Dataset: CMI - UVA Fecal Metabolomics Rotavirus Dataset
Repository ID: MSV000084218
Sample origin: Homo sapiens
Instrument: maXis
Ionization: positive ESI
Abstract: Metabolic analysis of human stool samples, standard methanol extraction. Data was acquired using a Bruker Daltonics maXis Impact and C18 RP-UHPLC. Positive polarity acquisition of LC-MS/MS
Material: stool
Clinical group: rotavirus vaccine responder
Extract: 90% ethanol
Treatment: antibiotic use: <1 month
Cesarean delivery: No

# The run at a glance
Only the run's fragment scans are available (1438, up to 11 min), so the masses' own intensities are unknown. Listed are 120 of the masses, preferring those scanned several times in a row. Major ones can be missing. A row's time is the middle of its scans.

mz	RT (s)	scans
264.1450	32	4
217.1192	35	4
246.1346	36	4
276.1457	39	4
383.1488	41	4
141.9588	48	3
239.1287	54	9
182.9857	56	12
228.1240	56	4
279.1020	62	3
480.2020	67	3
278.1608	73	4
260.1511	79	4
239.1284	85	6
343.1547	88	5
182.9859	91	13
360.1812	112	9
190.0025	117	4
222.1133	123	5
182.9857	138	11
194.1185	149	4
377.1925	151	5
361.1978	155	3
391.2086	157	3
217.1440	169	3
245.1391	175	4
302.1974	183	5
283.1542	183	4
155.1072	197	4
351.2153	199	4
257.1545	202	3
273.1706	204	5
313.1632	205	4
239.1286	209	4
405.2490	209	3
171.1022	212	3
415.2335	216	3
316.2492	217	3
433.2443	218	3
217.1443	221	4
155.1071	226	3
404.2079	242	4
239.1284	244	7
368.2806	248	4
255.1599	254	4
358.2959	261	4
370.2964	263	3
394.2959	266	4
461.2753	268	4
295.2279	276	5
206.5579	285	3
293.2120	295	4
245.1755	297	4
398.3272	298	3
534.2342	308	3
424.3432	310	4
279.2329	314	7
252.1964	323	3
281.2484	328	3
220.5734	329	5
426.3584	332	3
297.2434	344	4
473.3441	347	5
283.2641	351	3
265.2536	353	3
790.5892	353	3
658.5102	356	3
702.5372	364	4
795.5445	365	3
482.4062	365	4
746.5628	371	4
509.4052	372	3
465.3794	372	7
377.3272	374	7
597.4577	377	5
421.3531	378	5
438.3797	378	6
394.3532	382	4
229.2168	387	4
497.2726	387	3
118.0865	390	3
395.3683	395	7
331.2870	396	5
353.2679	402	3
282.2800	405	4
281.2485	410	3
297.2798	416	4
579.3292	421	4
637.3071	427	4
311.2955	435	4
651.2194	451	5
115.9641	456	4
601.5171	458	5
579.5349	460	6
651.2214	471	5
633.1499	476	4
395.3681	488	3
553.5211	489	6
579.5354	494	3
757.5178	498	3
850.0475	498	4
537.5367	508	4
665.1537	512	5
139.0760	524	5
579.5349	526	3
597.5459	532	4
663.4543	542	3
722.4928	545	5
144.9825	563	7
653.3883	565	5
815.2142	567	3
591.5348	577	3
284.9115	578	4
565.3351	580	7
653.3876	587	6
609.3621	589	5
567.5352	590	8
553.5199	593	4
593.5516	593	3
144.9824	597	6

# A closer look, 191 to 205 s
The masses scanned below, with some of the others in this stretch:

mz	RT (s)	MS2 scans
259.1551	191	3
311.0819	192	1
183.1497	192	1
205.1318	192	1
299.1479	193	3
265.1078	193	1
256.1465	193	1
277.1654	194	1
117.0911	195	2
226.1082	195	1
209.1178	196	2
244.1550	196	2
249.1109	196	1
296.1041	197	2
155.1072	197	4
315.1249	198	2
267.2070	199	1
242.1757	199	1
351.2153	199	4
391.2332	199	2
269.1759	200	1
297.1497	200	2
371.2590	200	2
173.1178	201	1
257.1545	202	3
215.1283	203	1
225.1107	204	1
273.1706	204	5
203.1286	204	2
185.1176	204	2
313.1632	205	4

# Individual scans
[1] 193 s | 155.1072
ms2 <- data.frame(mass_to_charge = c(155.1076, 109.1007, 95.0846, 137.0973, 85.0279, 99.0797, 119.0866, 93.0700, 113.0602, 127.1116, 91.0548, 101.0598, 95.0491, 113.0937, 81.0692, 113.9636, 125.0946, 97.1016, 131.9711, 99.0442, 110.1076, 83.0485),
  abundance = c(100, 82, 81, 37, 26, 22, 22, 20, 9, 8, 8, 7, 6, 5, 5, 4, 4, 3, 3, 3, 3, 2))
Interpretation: Ion C9H15O2+, likely [M+H]+ of C9H14O2; structure open. (p = 0.92). Likely class: Lactones. A better scan would help confirm this.
Possible structures for C9H14O2 [M+H]+ (probability): Octahydrocoumarin, trans-(-)-, O=C1CCC2CCCCC2O1 0.30 | 5-pent-1-enyloxolan-2-one, CCCC=CC1CCC(=O)O1 0.16 | 5-(3-methylbut-1-enyl)oxolan-2-one, CC(C)C=CC1CCC(=O)O1 0.04 | 5-(2,2-dimethylcyclopropyl)oxolan-2-one, CC1(C)CC1C1CCC(=O)O1 0.03 | something else 0.47
Peak assignments: 81.0692 C6H9+ (C3H6O2 lost) | 85.0279 C4H5O2+ (C5H10 lost) | 91.0548 C7H7+ | 93.0700 C7H9+ (C2H6O2 lost) | 95.0491 C6H7O+ (C3H8O lost) | 95.0846 C7H11+ (C2H4O2 lost) | 99.0797 C6H11O+ (C3H4O lost) | 101.0598 C5H9O2+ (C4H6 lost) | 109.1007 C8H13+ (CH2O2 lost) | 113.0602 C6H9O2+ (C3H6 lost) | 119.0866 C9H11+ (2 H2O lost) | 127.1116 C8H15O+ (CO lost) | 155.1076 precursor

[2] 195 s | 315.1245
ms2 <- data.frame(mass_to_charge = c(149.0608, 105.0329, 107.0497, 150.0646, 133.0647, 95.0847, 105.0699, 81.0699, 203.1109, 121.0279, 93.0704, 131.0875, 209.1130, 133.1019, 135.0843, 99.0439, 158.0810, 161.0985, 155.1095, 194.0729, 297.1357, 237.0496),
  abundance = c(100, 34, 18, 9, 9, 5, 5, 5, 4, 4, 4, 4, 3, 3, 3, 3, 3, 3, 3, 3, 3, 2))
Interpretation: [M+H]+ of C18H18O5; a weak lead is Diethylene glycol dibenzoate, O=C(OCCOCCOC(=O)c1ccccc1)c1ccccc1 or something close to it. A better scan would help confirm this. (p = 0.59).
Possible structures for C18H18O5 [M+H]+ (probability): Diethylene glycol dibenzoate, O=C(OCCOCCOC(=O)c1ccccc1)c1ccccc1 0.46 | something else 0.54
Peak assignments: 81.0699 C6H9+ | 95.0847 C7H11+ | 105.0329 C7H5O+ | 105.0699 C8H9+ | 107.0497 C7H7O+ | 121.0279 C7H5O2+ (C11H14O3 lost) | 133.0647 C9H9O+ (C9H10O4 lost) | 149.0608 C9H9O2+ (C9H10O3 lost)

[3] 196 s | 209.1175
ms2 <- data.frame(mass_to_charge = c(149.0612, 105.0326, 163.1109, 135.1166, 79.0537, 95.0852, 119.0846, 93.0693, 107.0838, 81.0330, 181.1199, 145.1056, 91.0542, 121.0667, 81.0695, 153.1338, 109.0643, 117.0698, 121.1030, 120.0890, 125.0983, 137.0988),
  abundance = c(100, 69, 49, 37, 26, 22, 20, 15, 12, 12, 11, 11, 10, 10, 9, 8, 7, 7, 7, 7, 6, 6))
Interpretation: Ion formula C12H17O3+; adduct and structure open. A better scan would help confirm this.

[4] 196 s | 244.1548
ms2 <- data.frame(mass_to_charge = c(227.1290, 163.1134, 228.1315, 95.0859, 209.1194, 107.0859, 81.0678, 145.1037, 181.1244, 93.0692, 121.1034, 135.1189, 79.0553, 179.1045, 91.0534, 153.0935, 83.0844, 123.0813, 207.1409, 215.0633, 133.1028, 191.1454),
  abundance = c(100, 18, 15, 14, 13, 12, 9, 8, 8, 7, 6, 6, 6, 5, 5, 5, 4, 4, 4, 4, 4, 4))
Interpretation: Best ion formula, uncertain: C12H22NO4+. A better scan would help confirm this. (p = 0.81).
Peak assignments: 79.0553 C6H7+ (C6H15NO4 lost) | 91.0534 C7H7+ | 93.0692 C7H9+ (C5H13NO4 lost) | 95.0859 C7H11+ (C5H11NO4 lost) | 107.0859 C8H11+ (C4H11NO4 lost) | 123.0813 C8H11O+ (C4H11NO3 lost) | 227.1290 C12H19O4+ (NH3 lost)

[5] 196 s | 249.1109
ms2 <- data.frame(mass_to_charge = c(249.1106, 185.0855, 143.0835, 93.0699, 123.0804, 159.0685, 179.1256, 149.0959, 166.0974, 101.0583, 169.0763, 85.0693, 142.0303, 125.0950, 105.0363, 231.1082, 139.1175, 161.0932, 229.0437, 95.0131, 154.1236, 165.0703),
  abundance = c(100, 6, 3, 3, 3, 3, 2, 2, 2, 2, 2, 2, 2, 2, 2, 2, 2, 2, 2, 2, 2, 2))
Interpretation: Best ion formula, uncertain: C12H18NaO4+. A better scan would help confirm this.

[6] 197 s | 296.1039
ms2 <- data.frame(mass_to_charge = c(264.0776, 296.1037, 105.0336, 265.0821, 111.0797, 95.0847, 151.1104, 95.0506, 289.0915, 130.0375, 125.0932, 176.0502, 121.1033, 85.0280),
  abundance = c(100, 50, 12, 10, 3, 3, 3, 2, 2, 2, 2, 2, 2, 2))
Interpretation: Tentatively Mebendazole, COC(=O)Nc1nc2ccc(C(=O)c3ccccc3)cc2[nH]1 (C16H13N3O3, [M+H]+). (p = 0.58). Likely class: Benzene and substituted derivatives.
Possible structures for C16H13N3O3 [M+H]+ (probability): Mebendazole, COC(=O)Nc1nc2ccc(C(=O)c3ccccc3)cc2[nH]1 0.58 | something else 0.42
Peak assignments: 105.0336 C7H5O+ (C9H9N3O2 lost) | 264.0776 C15H10N3O2+ (CH4O lost) | 296.1037 precursor

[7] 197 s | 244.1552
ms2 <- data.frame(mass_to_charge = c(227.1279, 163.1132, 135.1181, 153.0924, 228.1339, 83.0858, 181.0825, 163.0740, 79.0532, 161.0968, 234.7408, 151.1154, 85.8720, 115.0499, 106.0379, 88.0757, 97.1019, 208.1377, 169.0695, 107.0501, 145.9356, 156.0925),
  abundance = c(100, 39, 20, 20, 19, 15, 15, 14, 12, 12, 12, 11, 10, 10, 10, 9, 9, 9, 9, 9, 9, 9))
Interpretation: Ion formula C12H22NO4+; adduct and structure open.

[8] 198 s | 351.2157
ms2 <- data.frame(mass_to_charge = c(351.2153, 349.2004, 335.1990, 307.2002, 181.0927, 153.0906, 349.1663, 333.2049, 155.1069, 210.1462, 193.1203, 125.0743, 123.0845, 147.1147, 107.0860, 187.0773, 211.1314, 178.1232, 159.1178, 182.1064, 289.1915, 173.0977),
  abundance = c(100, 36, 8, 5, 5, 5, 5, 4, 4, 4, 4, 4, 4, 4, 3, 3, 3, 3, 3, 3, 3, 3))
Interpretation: Best ion formula, uncertain: C18H32NaO5+. A better scan would help confirm this.

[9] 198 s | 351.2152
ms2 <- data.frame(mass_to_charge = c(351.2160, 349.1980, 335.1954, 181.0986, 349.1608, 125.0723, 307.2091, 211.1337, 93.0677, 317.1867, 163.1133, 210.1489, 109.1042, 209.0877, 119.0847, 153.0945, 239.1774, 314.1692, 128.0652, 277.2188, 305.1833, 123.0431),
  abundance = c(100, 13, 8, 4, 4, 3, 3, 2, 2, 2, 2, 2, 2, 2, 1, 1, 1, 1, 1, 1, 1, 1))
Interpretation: Best ion formula, uncertain: C18H32NaO5+. A better scan would help confirm this.

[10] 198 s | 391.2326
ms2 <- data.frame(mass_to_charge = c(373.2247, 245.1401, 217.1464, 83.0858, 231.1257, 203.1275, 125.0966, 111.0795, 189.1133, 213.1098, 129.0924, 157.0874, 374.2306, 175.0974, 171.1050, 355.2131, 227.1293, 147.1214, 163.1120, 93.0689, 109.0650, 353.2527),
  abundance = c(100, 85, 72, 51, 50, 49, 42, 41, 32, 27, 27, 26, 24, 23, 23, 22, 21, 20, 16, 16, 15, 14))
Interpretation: Best ion formula, uncertain: C19H35O8+. A better scan would help confirm this.

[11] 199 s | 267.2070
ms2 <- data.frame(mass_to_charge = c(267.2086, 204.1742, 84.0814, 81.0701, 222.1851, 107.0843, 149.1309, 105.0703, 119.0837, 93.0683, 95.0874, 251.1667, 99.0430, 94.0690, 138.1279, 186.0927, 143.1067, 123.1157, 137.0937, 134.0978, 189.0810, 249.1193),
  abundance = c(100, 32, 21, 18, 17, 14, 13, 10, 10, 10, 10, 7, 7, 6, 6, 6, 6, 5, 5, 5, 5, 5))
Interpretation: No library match. Ranked ion formulas (unconfirmed): C15H27N2O2+ 0.47. Losses from the precursor: CH3NO to 222.1851. By mass alone: 143.1067 C8H15O2+, 138.1279 C9H16N+, 105.0703 C8H9+, 84.0814 C5H10N+, 81.0701 C6H9+.

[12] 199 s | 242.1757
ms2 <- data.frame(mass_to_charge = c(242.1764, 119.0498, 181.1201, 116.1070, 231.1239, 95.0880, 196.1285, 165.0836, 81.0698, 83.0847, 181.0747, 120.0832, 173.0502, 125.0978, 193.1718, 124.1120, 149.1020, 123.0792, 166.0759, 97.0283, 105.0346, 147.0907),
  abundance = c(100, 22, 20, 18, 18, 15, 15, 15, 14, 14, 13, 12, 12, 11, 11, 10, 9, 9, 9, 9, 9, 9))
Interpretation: Best ion formula, uncertain: C13H24NO3+.

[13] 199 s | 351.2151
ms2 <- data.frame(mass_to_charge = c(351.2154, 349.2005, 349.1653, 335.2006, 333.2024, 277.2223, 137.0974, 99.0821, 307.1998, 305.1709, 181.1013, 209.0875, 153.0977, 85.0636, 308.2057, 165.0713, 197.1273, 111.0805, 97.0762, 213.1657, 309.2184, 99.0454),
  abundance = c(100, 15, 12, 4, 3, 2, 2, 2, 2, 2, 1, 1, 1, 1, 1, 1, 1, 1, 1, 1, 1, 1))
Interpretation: Best ion formula, uncertain: C18H32NaO5+. A better scan would help confirm this.

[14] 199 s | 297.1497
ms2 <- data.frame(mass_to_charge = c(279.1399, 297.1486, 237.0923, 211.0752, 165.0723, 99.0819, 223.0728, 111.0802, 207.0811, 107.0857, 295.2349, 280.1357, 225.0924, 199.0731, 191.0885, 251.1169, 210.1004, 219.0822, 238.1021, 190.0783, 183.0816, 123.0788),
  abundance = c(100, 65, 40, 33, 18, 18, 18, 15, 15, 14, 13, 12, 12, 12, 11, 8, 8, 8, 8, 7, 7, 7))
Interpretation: Best ion formula, uncertain: C19H21O3+.

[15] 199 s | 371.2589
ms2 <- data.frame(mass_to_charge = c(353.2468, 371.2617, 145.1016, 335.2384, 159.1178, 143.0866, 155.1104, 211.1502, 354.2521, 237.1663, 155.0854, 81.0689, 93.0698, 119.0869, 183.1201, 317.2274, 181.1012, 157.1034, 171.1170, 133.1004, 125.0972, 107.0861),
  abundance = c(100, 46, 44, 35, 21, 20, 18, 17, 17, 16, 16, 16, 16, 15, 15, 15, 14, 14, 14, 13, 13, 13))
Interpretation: Ion formula C24H35O3+; adduct and structure open. A better scan would help confirm this. (p = 0.98).
Peak assignments: 93.0698 C7H9+ | 107.0861 C8H11+ | 125.0972 C8H13O+ | 133.1004 C10H13+ | 143.0866 C11H11+ | 145.1016 C11H13+ | 155.0854 C12H11+ | 159.1178 C12H15+ | 171.1170 C13H15+ | 181.1012 C14H13+ (C10H22O3 lost) | 317.2274 C24H29+ (3 H2O lost) | 335.2384 C24H31O+ (2 H2O lost) | 353.2468 C24H33O2+ (H2O lost) | 371.2617 precursor

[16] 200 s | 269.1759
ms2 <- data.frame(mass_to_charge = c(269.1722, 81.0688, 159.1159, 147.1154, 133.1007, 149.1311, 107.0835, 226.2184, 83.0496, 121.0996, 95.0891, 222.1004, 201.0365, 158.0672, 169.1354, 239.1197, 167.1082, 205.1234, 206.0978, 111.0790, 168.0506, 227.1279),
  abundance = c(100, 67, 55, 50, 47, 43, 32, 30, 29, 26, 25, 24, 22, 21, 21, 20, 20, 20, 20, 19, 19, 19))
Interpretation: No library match. Formula: undetermined. Losses from the precursor: C3H6 to 227.1279. By mass alone: 133.1007 C10H13+, 83.0496 C5H7O+.

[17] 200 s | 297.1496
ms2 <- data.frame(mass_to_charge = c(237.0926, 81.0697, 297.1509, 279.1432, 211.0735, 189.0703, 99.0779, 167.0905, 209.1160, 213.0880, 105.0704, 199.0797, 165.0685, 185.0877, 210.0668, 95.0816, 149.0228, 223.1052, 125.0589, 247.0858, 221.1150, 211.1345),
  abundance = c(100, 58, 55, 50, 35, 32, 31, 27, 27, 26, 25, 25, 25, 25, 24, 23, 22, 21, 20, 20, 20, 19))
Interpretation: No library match. Formula: undetermined. By mass alone: 105.0704 C8H9+, 81.0697 C6H9+.

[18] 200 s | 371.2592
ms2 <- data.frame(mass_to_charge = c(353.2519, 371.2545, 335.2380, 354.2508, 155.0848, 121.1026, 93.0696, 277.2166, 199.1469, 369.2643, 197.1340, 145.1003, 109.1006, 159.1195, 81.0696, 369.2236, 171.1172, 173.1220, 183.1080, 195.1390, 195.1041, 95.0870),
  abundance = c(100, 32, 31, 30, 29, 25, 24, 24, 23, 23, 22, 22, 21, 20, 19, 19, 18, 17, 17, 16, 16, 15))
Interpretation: Ion formula C24H35O3+; adduct and structure open.

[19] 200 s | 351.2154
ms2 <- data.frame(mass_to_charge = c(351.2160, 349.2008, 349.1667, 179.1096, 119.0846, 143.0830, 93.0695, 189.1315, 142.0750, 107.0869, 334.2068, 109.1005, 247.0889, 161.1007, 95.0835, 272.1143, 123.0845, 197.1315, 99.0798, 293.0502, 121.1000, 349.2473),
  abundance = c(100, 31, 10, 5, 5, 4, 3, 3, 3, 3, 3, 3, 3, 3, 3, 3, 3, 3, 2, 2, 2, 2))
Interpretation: Best ion formula, uncertain: C18H32NaO5+. A better scan would help confirm this.

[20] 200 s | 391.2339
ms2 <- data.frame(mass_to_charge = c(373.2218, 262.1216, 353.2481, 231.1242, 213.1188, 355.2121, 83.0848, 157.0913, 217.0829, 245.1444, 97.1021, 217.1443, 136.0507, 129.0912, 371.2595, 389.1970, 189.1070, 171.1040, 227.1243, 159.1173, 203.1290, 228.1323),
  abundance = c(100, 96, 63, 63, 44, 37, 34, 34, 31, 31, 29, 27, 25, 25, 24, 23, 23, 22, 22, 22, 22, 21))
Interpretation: Best ion formula, uncertain: C19H35O8+. Some main peaks are unassigned, so the spectrum may be mixed.

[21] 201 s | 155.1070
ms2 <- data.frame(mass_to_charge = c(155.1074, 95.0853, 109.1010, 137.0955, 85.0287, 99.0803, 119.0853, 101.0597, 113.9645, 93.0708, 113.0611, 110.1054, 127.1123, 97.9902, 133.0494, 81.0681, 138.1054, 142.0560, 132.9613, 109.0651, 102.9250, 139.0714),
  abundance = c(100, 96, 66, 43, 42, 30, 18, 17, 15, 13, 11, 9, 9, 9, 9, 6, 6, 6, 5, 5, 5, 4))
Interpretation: Ion C9H15O2+, likely [M+H]+ of C9H14O2; structure open. (p = 0.89).
Possible structures for C9H14O2 [M+H]+ (probability): 5-pent-1-enyloxolan-2-one, CCCC=CC1CCC(=O)O1 0.14 | 5-(3-methylbut-1-enyl)oxolan-2-one, CC(C)C=CC1CCC(=O)O1 0.04 | something else 0.82
Peak assignments: 85.0287 C4H5O2+ (C5H10 lost) | 93.0708 C7H9+ (C2H6O2 lost) | 95.0853 C7H11+ (C2H4O2 lost) | 99.0803 C6H11O+ (C3H4O lost) | 101.0597 C5H9O2+ (C4H6 lost) | 109.0651 C7H9O+ (C2H6O lost) | 109.1010 C8H13+ (CH2O2 lost) | 119.0853 C9H11+ (2 H2O lost) | 127.1123 C8H15O+ (CO lost) | 137.0955 C9H13O+ (H2O lost) | 155.1074 precursor

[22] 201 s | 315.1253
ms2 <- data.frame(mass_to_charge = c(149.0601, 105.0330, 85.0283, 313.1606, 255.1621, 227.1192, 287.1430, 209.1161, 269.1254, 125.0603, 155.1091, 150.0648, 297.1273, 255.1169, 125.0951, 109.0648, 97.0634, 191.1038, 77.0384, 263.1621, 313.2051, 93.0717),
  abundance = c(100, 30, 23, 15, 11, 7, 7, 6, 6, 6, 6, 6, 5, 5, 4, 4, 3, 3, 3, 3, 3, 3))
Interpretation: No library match. Formula: undetermined. By mass alone: 125.0603 C7H9O2+, 85.0283 C4H5O2+.

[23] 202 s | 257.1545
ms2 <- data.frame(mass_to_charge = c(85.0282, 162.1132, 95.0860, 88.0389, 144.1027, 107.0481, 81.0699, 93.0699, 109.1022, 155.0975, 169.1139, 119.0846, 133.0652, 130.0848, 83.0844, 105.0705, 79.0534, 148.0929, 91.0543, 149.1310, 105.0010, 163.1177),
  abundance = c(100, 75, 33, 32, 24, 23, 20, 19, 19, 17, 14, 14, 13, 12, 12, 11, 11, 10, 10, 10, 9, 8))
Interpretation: Best ion formula, uncertain: C17H21O2+. A better scan would help confirm this. (p = 0.90).
Peak assignments: 79.0534 C6H7+ (C11H14O2 lost) | 81.0699 C6H9+ (C11H12O2 lost) | 85.0282 C4H5O2+ (C13H16 lost) | 91.0543 C7H7+ (C10H14O2 lost) | 93.0699 C7H9+ (C10H12O2 lost) | 95.0860 C7H11+ (C10H10O2 lost) | 105.0705 C8H9+ (C9H12O2 lost) | 109.1022 C8H13+ (C9H8O2 lost) | 133.0652 C9H9O+ (C8H12O lost)

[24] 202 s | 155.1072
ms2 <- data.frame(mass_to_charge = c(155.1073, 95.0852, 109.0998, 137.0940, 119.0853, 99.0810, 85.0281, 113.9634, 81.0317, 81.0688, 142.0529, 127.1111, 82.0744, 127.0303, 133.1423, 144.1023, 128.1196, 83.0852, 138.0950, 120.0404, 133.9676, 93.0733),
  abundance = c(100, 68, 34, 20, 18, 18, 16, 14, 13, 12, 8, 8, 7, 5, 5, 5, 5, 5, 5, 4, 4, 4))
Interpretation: Ion C9H15O2+, likely [M+H]+ of C9H14O2; structure open. A better scan would help confirm this. (p = 0.86).
Possible structures for C9H14O2 [M+H]+ (probability): 5-pent-1-enyloxolan-2-one, CCCC=CC1CCC(=O)O1 0.13 | 5-(3-methylbut-1-enyl)oxolan-2-one, CC(C)C=CC1CCC(=O)O1 0.04 | something else 0.83
Peak assignments: 83.0852 C6H11+ (C3H4O2 lost) | 85.0281 C4H5O2+ (C5H10 lost) | 95.0852 C7H11+ (C2H4O2 lost) | 99.0810 C6H11O+ (C3H4O lost) | 119.0853 C9H11+ (2 H2O lost) | 127.1111 C8H15O+ (CO lost) | 155.1073 precursor

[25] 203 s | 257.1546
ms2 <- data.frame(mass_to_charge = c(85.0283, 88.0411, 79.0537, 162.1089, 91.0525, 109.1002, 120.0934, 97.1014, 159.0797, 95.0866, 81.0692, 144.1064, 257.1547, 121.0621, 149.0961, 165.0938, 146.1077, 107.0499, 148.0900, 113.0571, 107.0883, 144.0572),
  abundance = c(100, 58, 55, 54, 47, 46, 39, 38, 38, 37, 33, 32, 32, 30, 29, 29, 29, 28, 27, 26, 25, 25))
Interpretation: Tentatively Bisphenol C, Cc1cc(C(C)(C)c2ccc(O)c(C)c2)ccc1O (C17H20O2, [M+H]+).

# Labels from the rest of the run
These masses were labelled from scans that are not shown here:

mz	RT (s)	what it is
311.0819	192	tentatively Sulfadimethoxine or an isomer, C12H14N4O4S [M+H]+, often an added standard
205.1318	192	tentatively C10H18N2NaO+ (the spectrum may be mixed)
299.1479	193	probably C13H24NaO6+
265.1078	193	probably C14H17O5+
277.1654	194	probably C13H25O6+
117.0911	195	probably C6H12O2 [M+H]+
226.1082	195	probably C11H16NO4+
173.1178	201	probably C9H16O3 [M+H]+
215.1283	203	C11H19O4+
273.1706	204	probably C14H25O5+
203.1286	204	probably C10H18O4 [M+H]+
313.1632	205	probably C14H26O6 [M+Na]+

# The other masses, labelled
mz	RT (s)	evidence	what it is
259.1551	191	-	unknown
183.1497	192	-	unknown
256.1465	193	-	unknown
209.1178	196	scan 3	probably C12H17O3+
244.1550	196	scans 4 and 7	tentatively C12H22NO4+
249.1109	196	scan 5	tentatively C12H18NaO4+
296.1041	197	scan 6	tentatively Mebendazole, C16H13N3O3 [M+H]+
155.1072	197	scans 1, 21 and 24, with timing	probably [M+H-H2O]+ of the molecule that gives 173.1178 (C9H16O3)
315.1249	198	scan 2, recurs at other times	tentatively Diethylene glycol dibenzoate or an isomer, C18H18O5 [M+H]+, usually a lab contaminant (perhaps background, or a peak's tail)
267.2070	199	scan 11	unknown
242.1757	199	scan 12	tentatively C13H24NO3+
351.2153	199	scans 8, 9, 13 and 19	tentatively C18H32NaO5+
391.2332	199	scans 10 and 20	tentatively C19H35O8+
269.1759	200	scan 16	unknown
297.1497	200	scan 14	tentatively C19H21O3+
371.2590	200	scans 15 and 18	probably C24H35O3+
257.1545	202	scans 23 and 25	tentatively Bisphenol C, C17H20O2 [M+H]+, usually a lab contaminant
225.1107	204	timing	probably [M+Na]+ of the molecule that gives 203.1286 (C10H18O4)
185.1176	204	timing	probably [M+H-H2O]+ of the molecule that gives 203.1286 (C10H18O4)

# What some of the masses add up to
- At 201 s, 2 masses probably come from one molecule, C9H16O3: 173.1178 [M+H]+ and 155.1072 [M+H-H2O]+.
- At 204 s, 3 masses probably come from one molecule, C10H18O4: 203.1286 [M+H]+, 225.1107 [M+Na]+ and 185.1176 [M+H-H2O]+.